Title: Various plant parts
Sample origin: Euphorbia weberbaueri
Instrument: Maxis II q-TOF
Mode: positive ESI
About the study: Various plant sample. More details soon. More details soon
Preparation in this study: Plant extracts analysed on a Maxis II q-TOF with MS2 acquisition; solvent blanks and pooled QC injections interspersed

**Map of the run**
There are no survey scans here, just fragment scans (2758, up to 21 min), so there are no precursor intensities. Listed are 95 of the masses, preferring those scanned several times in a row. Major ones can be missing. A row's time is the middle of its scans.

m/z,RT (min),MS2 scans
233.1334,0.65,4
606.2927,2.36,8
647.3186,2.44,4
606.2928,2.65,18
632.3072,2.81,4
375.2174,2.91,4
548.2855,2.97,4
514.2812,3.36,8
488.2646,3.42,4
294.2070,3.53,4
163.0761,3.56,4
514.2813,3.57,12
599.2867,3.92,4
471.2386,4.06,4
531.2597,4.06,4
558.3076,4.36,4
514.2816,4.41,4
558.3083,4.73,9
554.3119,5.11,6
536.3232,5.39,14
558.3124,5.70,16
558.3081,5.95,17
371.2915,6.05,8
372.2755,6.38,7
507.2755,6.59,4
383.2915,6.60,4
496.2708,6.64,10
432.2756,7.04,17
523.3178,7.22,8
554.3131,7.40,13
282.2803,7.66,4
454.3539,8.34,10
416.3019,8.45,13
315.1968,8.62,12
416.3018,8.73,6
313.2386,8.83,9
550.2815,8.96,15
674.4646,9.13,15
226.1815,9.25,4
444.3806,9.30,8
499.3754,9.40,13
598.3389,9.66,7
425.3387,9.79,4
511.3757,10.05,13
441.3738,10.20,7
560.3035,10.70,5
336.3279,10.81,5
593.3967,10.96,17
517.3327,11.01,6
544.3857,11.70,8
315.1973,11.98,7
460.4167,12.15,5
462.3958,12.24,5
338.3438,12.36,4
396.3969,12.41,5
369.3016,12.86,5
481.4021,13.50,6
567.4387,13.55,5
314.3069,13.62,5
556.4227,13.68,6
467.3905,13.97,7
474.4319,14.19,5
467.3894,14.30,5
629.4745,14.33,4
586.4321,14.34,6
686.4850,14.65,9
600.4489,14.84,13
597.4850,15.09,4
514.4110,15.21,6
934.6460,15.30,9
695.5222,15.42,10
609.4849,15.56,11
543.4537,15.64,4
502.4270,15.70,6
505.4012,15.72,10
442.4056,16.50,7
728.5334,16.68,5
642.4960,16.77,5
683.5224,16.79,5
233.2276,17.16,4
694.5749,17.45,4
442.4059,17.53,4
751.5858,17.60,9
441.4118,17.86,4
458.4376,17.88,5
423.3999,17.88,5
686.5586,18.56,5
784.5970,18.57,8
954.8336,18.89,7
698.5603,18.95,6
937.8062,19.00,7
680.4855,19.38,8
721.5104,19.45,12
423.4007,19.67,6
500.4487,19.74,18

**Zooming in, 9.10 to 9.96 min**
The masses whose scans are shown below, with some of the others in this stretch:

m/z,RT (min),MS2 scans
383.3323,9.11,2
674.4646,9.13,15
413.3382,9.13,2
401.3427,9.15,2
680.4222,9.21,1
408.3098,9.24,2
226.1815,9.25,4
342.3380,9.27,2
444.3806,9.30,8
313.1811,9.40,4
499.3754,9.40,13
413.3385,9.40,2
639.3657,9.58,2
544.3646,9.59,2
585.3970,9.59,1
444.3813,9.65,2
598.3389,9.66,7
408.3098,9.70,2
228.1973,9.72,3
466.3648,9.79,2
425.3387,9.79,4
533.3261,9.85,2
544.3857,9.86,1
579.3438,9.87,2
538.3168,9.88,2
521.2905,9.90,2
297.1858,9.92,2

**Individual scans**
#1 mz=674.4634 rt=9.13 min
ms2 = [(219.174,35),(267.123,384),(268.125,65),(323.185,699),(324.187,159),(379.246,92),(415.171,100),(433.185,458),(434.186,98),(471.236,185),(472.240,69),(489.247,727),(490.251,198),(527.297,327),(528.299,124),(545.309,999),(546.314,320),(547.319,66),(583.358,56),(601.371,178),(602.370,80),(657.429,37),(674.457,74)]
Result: C39H64NO8+; most likely C39H60O8 as [M+NH4]+. No structure assigned. Likely class: Benzene and substituted derivatives.
Peak formulas, by exact mass: 267.123 = C14H19O5+; 323.185 = C18H27O5+; 379.246 = C22H35O5+; 433.185 = C23H29O8+; 489.247 = C27H37O8+; 545.309 = C31H45O8+; 601.371 = C35H53O8+ loss of C4H11N; 602.370 = C34H52NO8+ loss of C5H12; 674.457 = C39H64NO8+ (precursor)
Possible structures for C39H60O8 [M+NH4]+ (probability): CC(C)(C)c1cc(CCC(=O)OCC(CO)(CO)COC(=O)CCc2cc(C(C)(C)C)c(O)c(C(C)(C)C)c2)cc(C(C)(C)C)c1O 0.54; something else 0.46

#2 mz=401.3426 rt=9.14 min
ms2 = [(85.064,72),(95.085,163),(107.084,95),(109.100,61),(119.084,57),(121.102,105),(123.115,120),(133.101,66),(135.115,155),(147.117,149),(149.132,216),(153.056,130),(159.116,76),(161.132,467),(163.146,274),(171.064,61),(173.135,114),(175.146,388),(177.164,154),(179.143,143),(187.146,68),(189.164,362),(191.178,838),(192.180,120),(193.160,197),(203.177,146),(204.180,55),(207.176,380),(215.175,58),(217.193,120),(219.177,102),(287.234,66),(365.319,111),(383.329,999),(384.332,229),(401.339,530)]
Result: C27H45O2+; most likely C27H44O2 as [M+H]+. No structure assigned.
Peak formulas, by exact mass: 85.064 = C5H9O+; 95.085 = C7H11+; 107.084 = C8H11+; 109.100 = C8H13+; 119.084 = C9H11+; 121.102 = C9H13+; 123.115 = C9H15+; 133.101 = C10H13+; 135.115 = C10H15+; 147.117 = C11H15+; 149.132 = C11H17+; 159.116 = C12H15+; 161.132 = C12H17+; 163.146 = C12H19+; 175.146 = C13H19+; 177.164 = C13H21+; 179.143 = C12H19O+; 187.146 = C14H19+; 189.164 = C14H21+; 191.178 = C14H23+; 193.160 = C13H21O+; 203.177 = C15H23+; 207.176 = C14H23O+; 217.193 = C16H25+; 287.234 = C20H31O+; 365.319 = C27H41+ loss of 2 H2O; 383.329 = C27H43O+ loss of H2O; 401.339 = C27H45O2+ (precursor)
Possible structures for C27H44O2 [M+H]+ (probability): CC1(C)C(O)CCC2(C)C1CCC1(C)C2CCC2C1(C)CCC1(C)CCC3OC321 0.10; CC12CCC(=O)C1C1CCC3C4(C)CCC(O)C(C)(C)C4CCC3(C)C1(C)CC2 0.09; something else 0.81

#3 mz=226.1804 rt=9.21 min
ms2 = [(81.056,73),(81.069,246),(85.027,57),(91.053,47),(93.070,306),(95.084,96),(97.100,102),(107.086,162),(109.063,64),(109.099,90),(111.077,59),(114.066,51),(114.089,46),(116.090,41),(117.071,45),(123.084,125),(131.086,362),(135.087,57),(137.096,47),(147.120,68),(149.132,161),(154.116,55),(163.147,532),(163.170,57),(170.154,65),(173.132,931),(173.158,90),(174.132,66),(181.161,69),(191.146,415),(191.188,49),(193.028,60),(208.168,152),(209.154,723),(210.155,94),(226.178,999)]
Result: Ion formula C13H24NO2+; adduct and structure open.
Peak formulas, by exact mass: 81.069 = C6H9+; 85.027 = C4H5O2+; 91.053 = C7H7+; 93.070 = C7H9+; 95.084 = C7H11+; 97.100 = C7H13+; 107.086 = C8H11+; 109.099 = C8H13+; 114.089 = C6H12NO+; 117.071 = C9H9+; 131.086 = C10H11+; 137.096 = C9H13O+ loss of C4H11NO; 149.132 = C11H17+ loss of C2H7NO2; 163.147 = C12H19+ loss of CH5NO2; 170.154 = C10H20NO+ loss of C3H4O; 173.132 = C13H17+ loss of 2 H2O + NH3; 208.168 = C13H22NO+ loss of H2O; 209.154 = C13H21O2+ loss of NH3; 226.178 = C13H24NO2+ (precursor)

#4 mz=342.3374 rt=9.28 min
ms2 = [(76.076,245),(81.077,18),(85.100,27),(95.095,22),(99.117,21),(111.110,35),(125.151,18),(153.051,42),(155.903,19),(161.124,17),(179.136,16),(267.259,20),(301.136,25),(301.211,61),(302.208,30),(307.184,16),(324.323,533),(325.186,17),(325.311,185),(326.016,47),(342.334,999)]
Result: C21H44NO2+; most likely C21H43NO2 as [M+H]+. No structure assigned.
Peak formulas, by exact mass: 76.076 = C3H10NO+; 85.100 = C6H13+; 324.323 = C21H42NO+ loss of H2O; 325.311 = C21H41O2+ loss of NH3; 342.334 = C21H44NO2+ (precursor)

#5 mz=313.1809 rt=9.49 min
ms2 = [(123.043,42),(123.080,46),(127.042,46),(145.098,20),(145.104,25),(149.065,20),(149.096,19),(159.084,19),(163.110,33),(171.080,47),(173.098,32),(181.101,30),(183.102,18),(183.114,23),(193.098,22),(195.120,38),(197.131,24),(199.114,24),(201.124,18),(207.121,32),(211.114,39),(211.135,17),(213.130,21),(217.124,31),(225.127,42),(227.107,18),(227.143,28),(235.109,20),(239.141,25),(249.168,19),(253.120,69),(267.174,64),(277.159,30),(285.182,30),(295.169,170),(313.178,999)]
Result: Ion formula probably C20H25O3+.
Peak formulas, by exact mass: 123.043 = C7H7O2+; 123.080 = C8H11O+; 149.096 = C10H13O+; 163.110 = C11H15O+; 171.080 = C12H11O+; 173.098 = C12H13O+; 181.101 = C14H13+; 183.102 = C10H15O3+; 197.131 = C15H17+; 211.114 = C15H15O+; 211.135 = C12H19O3+; 217.124 = C14H17O2+ loss of C6H8O; 225.127 = C16H17O+ loss of C4H8O2; 227.107 = C15H15O2+ loss of C5H10O; 227.143 = C16H19O+ loss of C4H6O2; 235.109 = C17H15O+; 239.141 = C17H19O+ loss of C3H6O2; 253.120 = C17H17O2+ loss of C3H8O; 267.174 = C19H23O+ loss of CH2O2; 277.159 = C20H21O+ loss of 2 H2O; 285.182 = C19H25O2+ loss of CO; 295.169 = C20H23O2+ loss of H2O; 313.178 = C20H25O3+ (precursor)

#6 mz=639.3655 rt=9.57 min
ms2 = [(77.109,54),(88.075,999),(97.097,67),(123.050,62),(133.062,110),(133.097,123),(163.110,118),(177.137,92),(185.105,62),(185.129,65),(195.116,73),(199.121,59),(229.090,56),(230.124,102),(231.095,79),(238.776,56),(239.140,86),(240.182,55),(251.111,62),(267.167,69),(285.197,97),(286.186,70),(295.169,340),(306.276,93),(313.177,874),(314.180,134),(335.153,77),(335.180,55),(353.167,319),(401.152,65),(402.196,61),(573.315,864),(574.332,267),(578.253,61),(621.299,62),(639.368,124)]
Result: Ion formula probably C36H51N2O8+. This ion alone may not settle the call.
Peak formulas, by exact mass: 88.075 = C4H10NO+; 133.062 = C4H9N2O3+; 133.097 = C5H13N2O2+; 163.110 = C11H15O+; 177.137 = C11H17N2+; 185.129 = C9H17N2O2+; 195.116 = C15H15+; 199.121 = C13H15N2+; 229.090 = C7H17O8+; 231.095 = C9H15N2O5+; 251.111 = C10H19O7+; 285.197 = C18H25N2O+; 295.169 = C20H23O2+; 306.276 = C20H36NO+; 335.153 = C24H19N2+; 353.167 = C17H25N2O6+; 574.332 = C32H48NO8+ loss of C4H3N; 639.368 = C36H51N2O8+ (precursor)

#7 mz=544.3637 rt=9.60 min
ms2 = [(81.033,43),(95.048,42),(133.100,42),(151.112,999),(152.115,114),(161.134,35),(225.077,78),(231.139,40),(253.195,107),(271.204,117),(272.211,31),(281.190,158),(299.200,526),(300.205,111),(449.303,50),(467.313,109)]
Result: Ranked ion formulas (unconfirmed): C32H50NO6+, score 0.73. Under C32H50NO6+: peaks explained: 467.313 C30H43O4+, 449.303 C30H41O3+, 299.200 C20H27O2+, 281.190 C20H25O+, 271.204 C19H27O+, 253.195 C19H25+, 231.139 C15H19O2+, 225.077 C11H13O5+, 151.112 C10H15O+, 133.100 C10H13+, 95.048 C6H7O+, 81.033 C5H5O+. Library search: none.

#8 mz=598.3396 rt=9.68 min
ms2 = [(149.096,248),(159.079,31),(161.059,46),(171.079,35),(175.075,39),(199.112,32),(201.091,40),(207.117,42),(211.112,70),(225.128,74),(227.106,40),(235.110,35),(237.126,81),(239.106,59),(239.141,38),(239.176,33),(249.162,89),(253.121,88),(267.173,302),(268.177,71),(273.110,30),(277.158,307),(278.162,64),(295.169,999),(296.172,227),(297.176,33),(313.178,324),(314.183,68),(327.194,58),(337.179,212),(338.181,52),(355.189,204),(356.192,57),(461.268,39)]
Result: C34H48NO8+; most likely C34H44O8 as [M+NH4]+. No structure assigned. Likely class: Prenol lipids.
Peak formulas, by exact mass: 149.096 = C10H13O+; 161.059 = C10H9O2+; 207.117 = C16H15+; 211.112 = C15H15O+; 225.128 = C16H17O+; 227.106 = C15H15O2+; 237.126 = C17H17O+; 239.106 = C16H15O2+; 249.162 = C19H21+; 253.121 = C17H17O2+; 267.173 = C19H23O+; 277.158 = C20H21O+; 295.169 = C20H23O2+; 313.178 = C20H25O3+; 327.194 = C21H27O3+; 337.179 = C22H25O3+; 355.189 = C22H27O4+

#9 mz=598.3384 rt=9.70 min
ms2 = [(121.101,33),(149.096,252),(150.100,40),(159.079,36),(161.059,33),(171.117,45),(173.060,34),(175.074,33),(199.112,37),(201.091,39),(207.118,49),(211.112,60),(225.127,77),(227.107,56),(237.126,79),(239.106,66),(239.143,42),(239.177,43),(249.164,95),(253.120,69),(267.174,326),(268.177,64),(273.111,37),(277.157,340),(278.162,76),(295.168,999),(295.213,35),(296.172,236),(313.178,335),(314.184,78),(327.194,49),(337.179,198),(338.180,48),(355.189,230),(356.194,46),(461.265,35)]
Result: C34H48NO8+; most likely C34H44O8 as [M+NH4]+. No structure assigned.
Peak formulas, by exact mass: 149.096 = C10H13O+; 171.117 = C13H15+; 207.118 = C16H15+; 211.112 = C15H15O+; 225.127 = C16H17O+; 227.107 = C15H15O2+; 237.126 = C17H17O+; 239.106 = C16H15O2+; 239.143 = C17H19O+; 239.177 = C18H23+; 249.164 = C19H21+; 253.120 = C17H17O2+; 267.174 = C19H23O+; 277.157 = C20H21O+; 295.168 = C20H23O2+; 313.178 = C20H25O3+; 327.194 = C21H27O3+; 337.179 = C22H25O3+; 355.189 = C22H27O4+

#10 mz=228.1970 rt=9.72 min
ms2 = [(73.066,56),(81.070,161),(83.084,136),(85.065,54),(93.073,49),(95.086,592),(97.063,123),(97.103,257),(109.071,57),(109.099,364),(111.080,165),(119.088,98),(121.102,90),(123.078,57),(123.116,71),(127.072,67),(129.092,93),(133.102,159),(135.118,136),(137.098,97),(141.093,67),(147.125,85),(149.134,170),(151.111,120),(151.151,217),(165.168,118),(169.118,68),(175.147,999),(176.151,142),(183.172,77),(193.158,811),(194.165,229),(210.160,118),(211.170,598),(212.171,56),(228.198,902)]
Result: Ion formula C13H26NO2+; adduct and structure open.
Peak formulas, by exact mass: 73.066 = C4H9O+; 81.070 = C6H9+; 83.084 = C6H11+; 85.065 = C5H9O+; 95.086 = C7H11+; 97.063 = C6H9O+; 97.103 = C7H13+; 109.099 = C8H13+; 111.080 = C7H11O+; 121.102 = C9H13+; 123.116 = C9H15+; 129.092 = C7H13O2+ loss of C6H13N; 133.102 = C10H13+; 135.118 = C10H15+; 149.134 = C11H17+; 151.111 = C10H15O+; 175.147 = C13H19+ loss of 2 H2O + NH3; 183.172 = C12H23O+ loss of CH3NO; 193.158 = C13H21O+ loss of H2O + NH3; 211.170 = C13H23O2+ loss of NH3; 228.198 = C13H26NO2+ (precursor)

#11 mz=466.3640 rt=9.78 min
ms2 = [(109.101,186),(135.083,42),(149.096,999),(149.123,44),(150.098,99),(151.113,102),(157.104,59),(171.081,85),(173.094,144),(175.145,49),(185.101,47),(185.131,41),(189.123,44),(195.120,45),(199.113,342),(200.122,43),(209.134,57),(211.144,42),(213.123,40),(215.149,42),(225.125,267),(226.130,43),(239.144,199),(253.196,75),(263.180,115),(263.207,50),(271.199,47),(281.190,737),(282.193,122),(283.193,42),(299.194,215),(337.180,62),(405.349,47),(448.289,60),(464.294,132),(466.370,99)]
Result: Ion formula probably C29H49NNaO2+. This ion alone may not settle the call.
Peak formulas, by exact mass: 109.101 = C8H13+; 149.096 = C10H13O+; 171.081 = C12H11O+; 189.123 = C11H18NaO+; 199.113 = C14H15O+; 209.134 = C16H17+; 213.123 = C13H18NaO+; 239.144 = C17H19O+; 253.196 = C19H25+; 271.199 = C17H28NaO+; 281.190 = C18H26NaO+; 299.194 = C18H28NaO2+; 466.370 = C29H49NNaO2+ (precursor)

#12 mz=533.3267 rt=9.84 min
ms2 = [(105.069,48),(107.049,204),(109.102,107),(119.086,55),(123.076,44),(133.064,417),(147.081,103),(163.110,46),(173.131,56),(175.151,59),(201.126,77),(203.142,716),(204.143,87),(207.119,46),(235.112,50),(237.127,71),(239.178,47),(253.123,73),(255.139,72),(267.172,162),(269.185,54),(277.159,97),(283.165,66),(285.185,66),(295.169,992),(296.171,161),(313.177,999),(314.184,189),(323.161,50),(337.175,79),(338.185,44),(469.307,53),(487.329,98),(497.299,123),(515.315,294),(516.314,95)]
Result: Ion formula C34H45O5+; adduct and structure open.
Peak formulas, by exact mass: 105.069 = C8H9+; 107.049 = C7H7O+; 109.102 = C8H13+; 119.086 = C9H11+; 133.064 = C9H9O+; 147.081 = C10H11O+; 163.110 = C11H15O+; 173.131 = C13H17+; 201.126 = C14H17O+; 203.142 = C14H19O+; 207.119 = C16H15+; 235.112 = C17H15O+; 237.127 = C17H17O+; 239.178 = C18H23+; 253.123 = C17H17O2+; 255.139 = C17H19O2+; 267.172 = C19H23O+; 277.159 = C20H21O+; 285.185 = C19H25O2+; 295.169 = C20H23O2+; 313.177 = C20H25O3+; 323.161 = C21H23O3+; 337.175 = C22H25O3+; 469.307 = C33H41O2+ loss of CH2O2 + H2O; 497.299 = C34H41O3+ loss of 2 H2O; 515.315 = C34H43O4+ loss of H2O

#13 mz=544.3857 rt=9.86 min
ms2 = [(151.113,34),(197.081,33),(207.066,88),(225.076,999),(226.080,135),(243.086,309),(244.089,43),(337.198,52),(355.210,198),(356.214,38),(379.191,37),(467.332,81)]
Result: C29H54NO8+; most likely C29H50O8 as [M+NH4]+. No structure assigned.
Peak formulas, by exact mass: 207.066 = C11H11O4+; 225.076 = C11H13O5+; 243.086 = C11H15O6+; 355.210 = C19H31O6+; 467.332 = C27H47O6+ loss of C2H7NO2

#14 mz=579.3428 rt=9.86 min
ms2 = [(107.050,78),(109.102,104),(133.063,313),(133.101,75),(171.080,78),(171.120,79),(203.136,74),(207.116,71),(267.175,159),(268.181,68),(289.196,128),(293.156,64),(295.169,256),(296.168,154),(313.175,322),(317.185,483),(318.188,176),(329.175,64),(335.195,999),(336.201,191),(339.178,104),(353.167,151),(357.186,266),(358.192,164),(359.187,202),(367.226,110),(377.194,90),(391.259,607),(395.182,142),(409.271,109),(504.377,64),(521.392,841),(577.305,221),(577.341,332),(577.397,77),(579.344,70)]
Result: Ion formula C34H47N2O6+; adduct and structure open. This ion alone may not settle the call.
Peak formulas, by exact mass: 107.050 = C7H7O+; 109.102 = C8H13+; 133.063 = C9H9O+; 133.101 = C10H13+; 171.080 = C12H11O+; 207.116 = C16H15+; 267.175 = C19H23O+; 289.196 = C22H25+; 293.156 = C20H21O2+; 295.169 = C20H23O2+; 313.175 = C15H25N2O5+; 317.185 = C18H25N2O3+; 329.175 = C20H25O4+; 335.195 = C18H27N2O4+; 339.178 = C18H27O6+; 353.167 = C17H25N2O6+; 357.186 = C25H25O2+; 359.187 = C21H27O5+; 377.194 = C21H29O6+; 395.182 = C24H27O5+

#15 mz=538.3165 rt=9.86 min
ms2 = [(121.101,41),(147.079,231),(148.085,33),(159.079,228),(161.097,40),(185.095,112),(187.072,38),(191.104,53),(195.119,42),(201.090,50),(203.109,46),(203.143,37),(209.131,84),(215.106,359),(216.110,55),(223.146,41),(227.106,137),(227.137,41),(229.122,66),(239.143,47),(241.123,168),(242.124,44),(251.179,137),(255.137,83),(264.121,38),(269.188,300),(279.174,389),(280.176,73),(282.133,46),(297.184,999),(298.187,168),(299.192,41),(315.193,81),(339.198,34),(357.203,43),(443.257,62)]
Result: C32H44NO6+; most likely C32H40O6 as [M+NH4]+. No structure assigned.
Peak formulas, by exact mass: 121.101 = C9H13+; 147.079 = C10H11O+; 159.079 = C11H11O+; 161.097 = C11H13O+; 185.095 = C13H13O+; 191.104 = C12H15O2+; 195.119 = C15H15+; 201.090 = C13H13O2+; 209.131 = C16H17+; 215.106 = C14H15O2+; 223.146 = C17H19+; 227.106 = C15H15O2+; 229.122 = C15H17O2+; 239.143 = C17H19O+; 241.123 = C16H17O2+; 251.179 = C19H23+; 255.137 = C17H19O2+; 269.188 = C19H25O+; 279.174 = C20H23O+; 282.133 = C14H20NO5+; 297.184 = C20H25O2+; 315.193 = C20H27O3+; 357.203 = C22H29O4+; 443.257 = C30H35O3+

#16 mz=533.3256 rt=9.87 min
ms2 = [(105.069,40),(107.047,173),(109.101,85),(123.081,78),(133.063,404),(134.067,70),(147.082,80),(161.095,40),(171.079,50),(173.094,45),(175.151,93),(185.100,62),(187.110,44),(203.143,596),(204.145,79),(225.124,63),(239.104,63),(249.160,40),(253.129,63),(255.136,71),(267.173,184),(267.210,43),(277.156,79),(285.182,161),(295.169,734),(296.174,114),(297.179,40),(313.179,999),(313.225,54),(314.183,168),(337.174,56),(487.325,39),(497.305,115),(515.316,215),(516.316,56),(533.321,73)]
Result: Ion formula C34H45O5+; adduct and structure open.
Peak formulas, by exact mass: 105.069 = C8H9+; 107.047 = C7H7O+; 109.101 = C8H13+; 123.081 = C8H11O+; 133.063 = C9H9O+; 147.082 = C10H11O+; 161.095 = C11H13O+; 171.079 = C12H11O+; 173.094 = C12H13O+; 187.110 = C13H15O+; 203.143 = C14H19O+; 225.124 = C16H17O+; 239.104 = C16H15O2+; 255.136 = C17H19O2+; 267.173 = C19H23O+; 267.210 = C20H27+; 277.156 = C20H21O+; 285.182 = C19H25O2+; 295.169 = C20H23O2+; 313.179 = C20H25O3+; 497.305 = C34H41O3+ loss of 2 H2O; 515.316 = C34H43O4+ loss of H2O; 533.321 = C34H45O5+ (precursor)

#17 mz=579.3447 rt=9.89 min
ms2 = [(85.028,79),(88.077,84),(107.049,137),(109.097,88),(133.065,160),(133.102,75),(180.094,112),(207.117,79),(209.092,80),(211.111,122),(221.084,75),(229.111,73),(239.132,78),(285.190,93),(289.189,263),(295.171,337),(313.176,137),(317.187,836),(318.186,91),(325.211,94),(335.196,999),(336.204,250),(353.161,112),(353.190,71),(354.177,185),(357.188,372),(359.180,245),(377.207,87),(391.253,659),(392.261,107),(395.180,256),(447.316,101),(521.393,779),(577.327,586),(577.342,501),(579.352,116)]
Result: Ion formula C34H47N2O6+; adduct and structure open. This ion alone may not settle the call.
Peak formulas, by exact mass: 85.028 = C4H5O2+; 88.077 = C4H10NO+; 107.049 = C7H7O+; 133.065 = C9H9O+; 133.102 = C10H13+; 207.117 = C16H15+; 209.092 = C10H13N2O3+; 211.111 = C15H15O+; 289.189 = C17H25N2O2+; 295.171 = C20H23O2+; 318.186 = C22H24NO+; 325.211 = C17H29N2O4+; 335.196 = C18H27N2O4+; 357.188 = C25H25O2+; 392.261 = C26H34NO2+; 395.180 = C24H27O5+; 447.316 = C26H43N2O4+

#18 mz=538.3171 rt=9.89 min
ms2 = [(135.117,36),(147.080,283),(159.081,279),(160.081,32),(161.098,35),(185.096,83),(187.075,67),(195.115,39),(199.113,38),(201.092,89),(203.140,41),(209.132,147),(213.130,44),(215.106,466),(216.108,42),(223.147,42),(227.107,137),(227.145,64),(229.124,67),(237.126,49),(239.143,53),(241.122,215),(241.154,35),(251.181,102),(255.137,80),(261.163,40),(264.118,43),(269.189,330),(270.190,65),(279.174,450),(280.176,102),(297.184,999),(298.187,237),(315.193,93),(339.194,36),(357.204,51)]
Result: C32H44NO6+; most likely C32H40O6 as [M+NH4]+. No structure assigned.
Peak formulas, by exact mass: 147.080 = C10H11O+; 159.081 = C11H11O+; 185.096 = C13H13O+; 187.075 = C12H11O2+; 201.092 = C13H13O2+; 209.132 = C16H17+; 215.106 = C14H15O2+; 223.147 = C17H19+; 227.107 = C15H15O2+; 227.145 = C16H19O+; 229.124 = C15H17O2+; 237.126 = C17H17O+; 239.143 = C17H19O+; 241.122 = C16H17O2+; 251.181 = C19H23+; 255.137 = C17H19O2+; 261.163 = C20H21+; 269.189 = C19H25O+; 279.174 = C20H23O+; 297.184 = C20H25O2+; 315.193 = C20H27O3+; 357.204 = C22H29O4+

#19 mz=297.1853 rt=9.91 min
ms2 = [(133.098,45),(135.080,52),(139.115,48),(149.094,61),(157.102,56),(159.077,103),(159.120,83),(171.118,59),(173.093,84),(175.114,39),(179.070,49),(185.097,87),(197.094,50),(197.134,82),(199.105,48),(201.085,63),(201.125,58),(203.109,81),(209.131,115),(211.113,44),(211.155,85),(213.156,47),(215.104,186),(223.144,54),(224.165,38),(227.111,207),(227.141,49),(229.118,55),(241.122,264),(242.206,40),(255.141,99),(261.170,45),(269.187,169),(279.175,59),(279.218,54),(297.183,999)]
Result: Ion formula C20H25O2+; adduct and structure open.

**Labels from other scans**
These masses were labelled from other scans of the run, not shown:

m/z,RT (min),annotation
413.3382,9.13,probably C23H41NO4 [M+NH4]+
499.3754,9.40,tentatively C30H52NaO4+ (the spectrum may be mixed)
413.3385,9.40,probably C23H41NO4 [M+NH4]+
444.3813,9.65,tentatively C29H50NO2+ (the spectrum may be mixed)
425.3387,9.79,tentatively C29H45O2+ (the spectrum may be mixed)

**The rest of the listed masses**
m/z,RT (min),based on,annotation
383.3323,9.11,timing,probably [M+H-H2O]+ of the molecule that gives 401.3427 (C27H44O2)
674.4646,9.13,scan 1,probably C39H60O8 [M+NH4]+
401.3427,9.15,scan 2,probably C27H44O2 [M+H]+
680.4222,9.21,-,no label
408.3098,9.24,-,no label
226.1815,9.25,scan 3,C13H24NO2+
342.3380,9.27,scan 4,probably C21H43NO2 [M+H]+
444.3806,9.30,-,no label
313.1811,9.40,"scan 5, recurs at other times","tentatively C20H25O3+ (perhaps background, or a peak's tail)"
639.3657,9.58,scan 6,tentatively C36H51N2O8+
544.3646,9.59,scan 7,no label
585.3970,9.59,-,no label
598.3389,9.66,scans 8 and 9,probably C34H44O8 [M+NH4]+
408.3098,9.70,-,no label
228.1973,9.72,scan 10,C13H26NO2+
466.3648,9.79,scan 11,tentatively C29H49NNaO2+
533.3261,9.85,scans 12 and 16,C34H45O5+
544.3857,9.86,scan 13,probably C29H50O8 [M+NH4]+
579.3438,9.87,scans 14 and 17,probably C34H47N2O6+
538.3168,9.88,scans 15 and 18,probably C32H40O6 [M+NH4]+
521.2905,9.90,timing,probably [M+H]+ of the molecule that gives 538.3168 (C32H40O6)
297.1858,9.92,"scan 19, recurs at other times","probably C20H25O2+ (perhaps background, or a peak's tail)"

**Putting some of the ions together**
- At 9.15 min, 2 masses probably come from one molecule, C27H44O2: 401.3427 [M+H]+ and 383.3323 [M+H-H2O]+.
- At 9.88 min, 2 masses probably come from one molecule, C32H40O6: 538.3168 [M+NH4]+ and 521.2905 [M+H]+.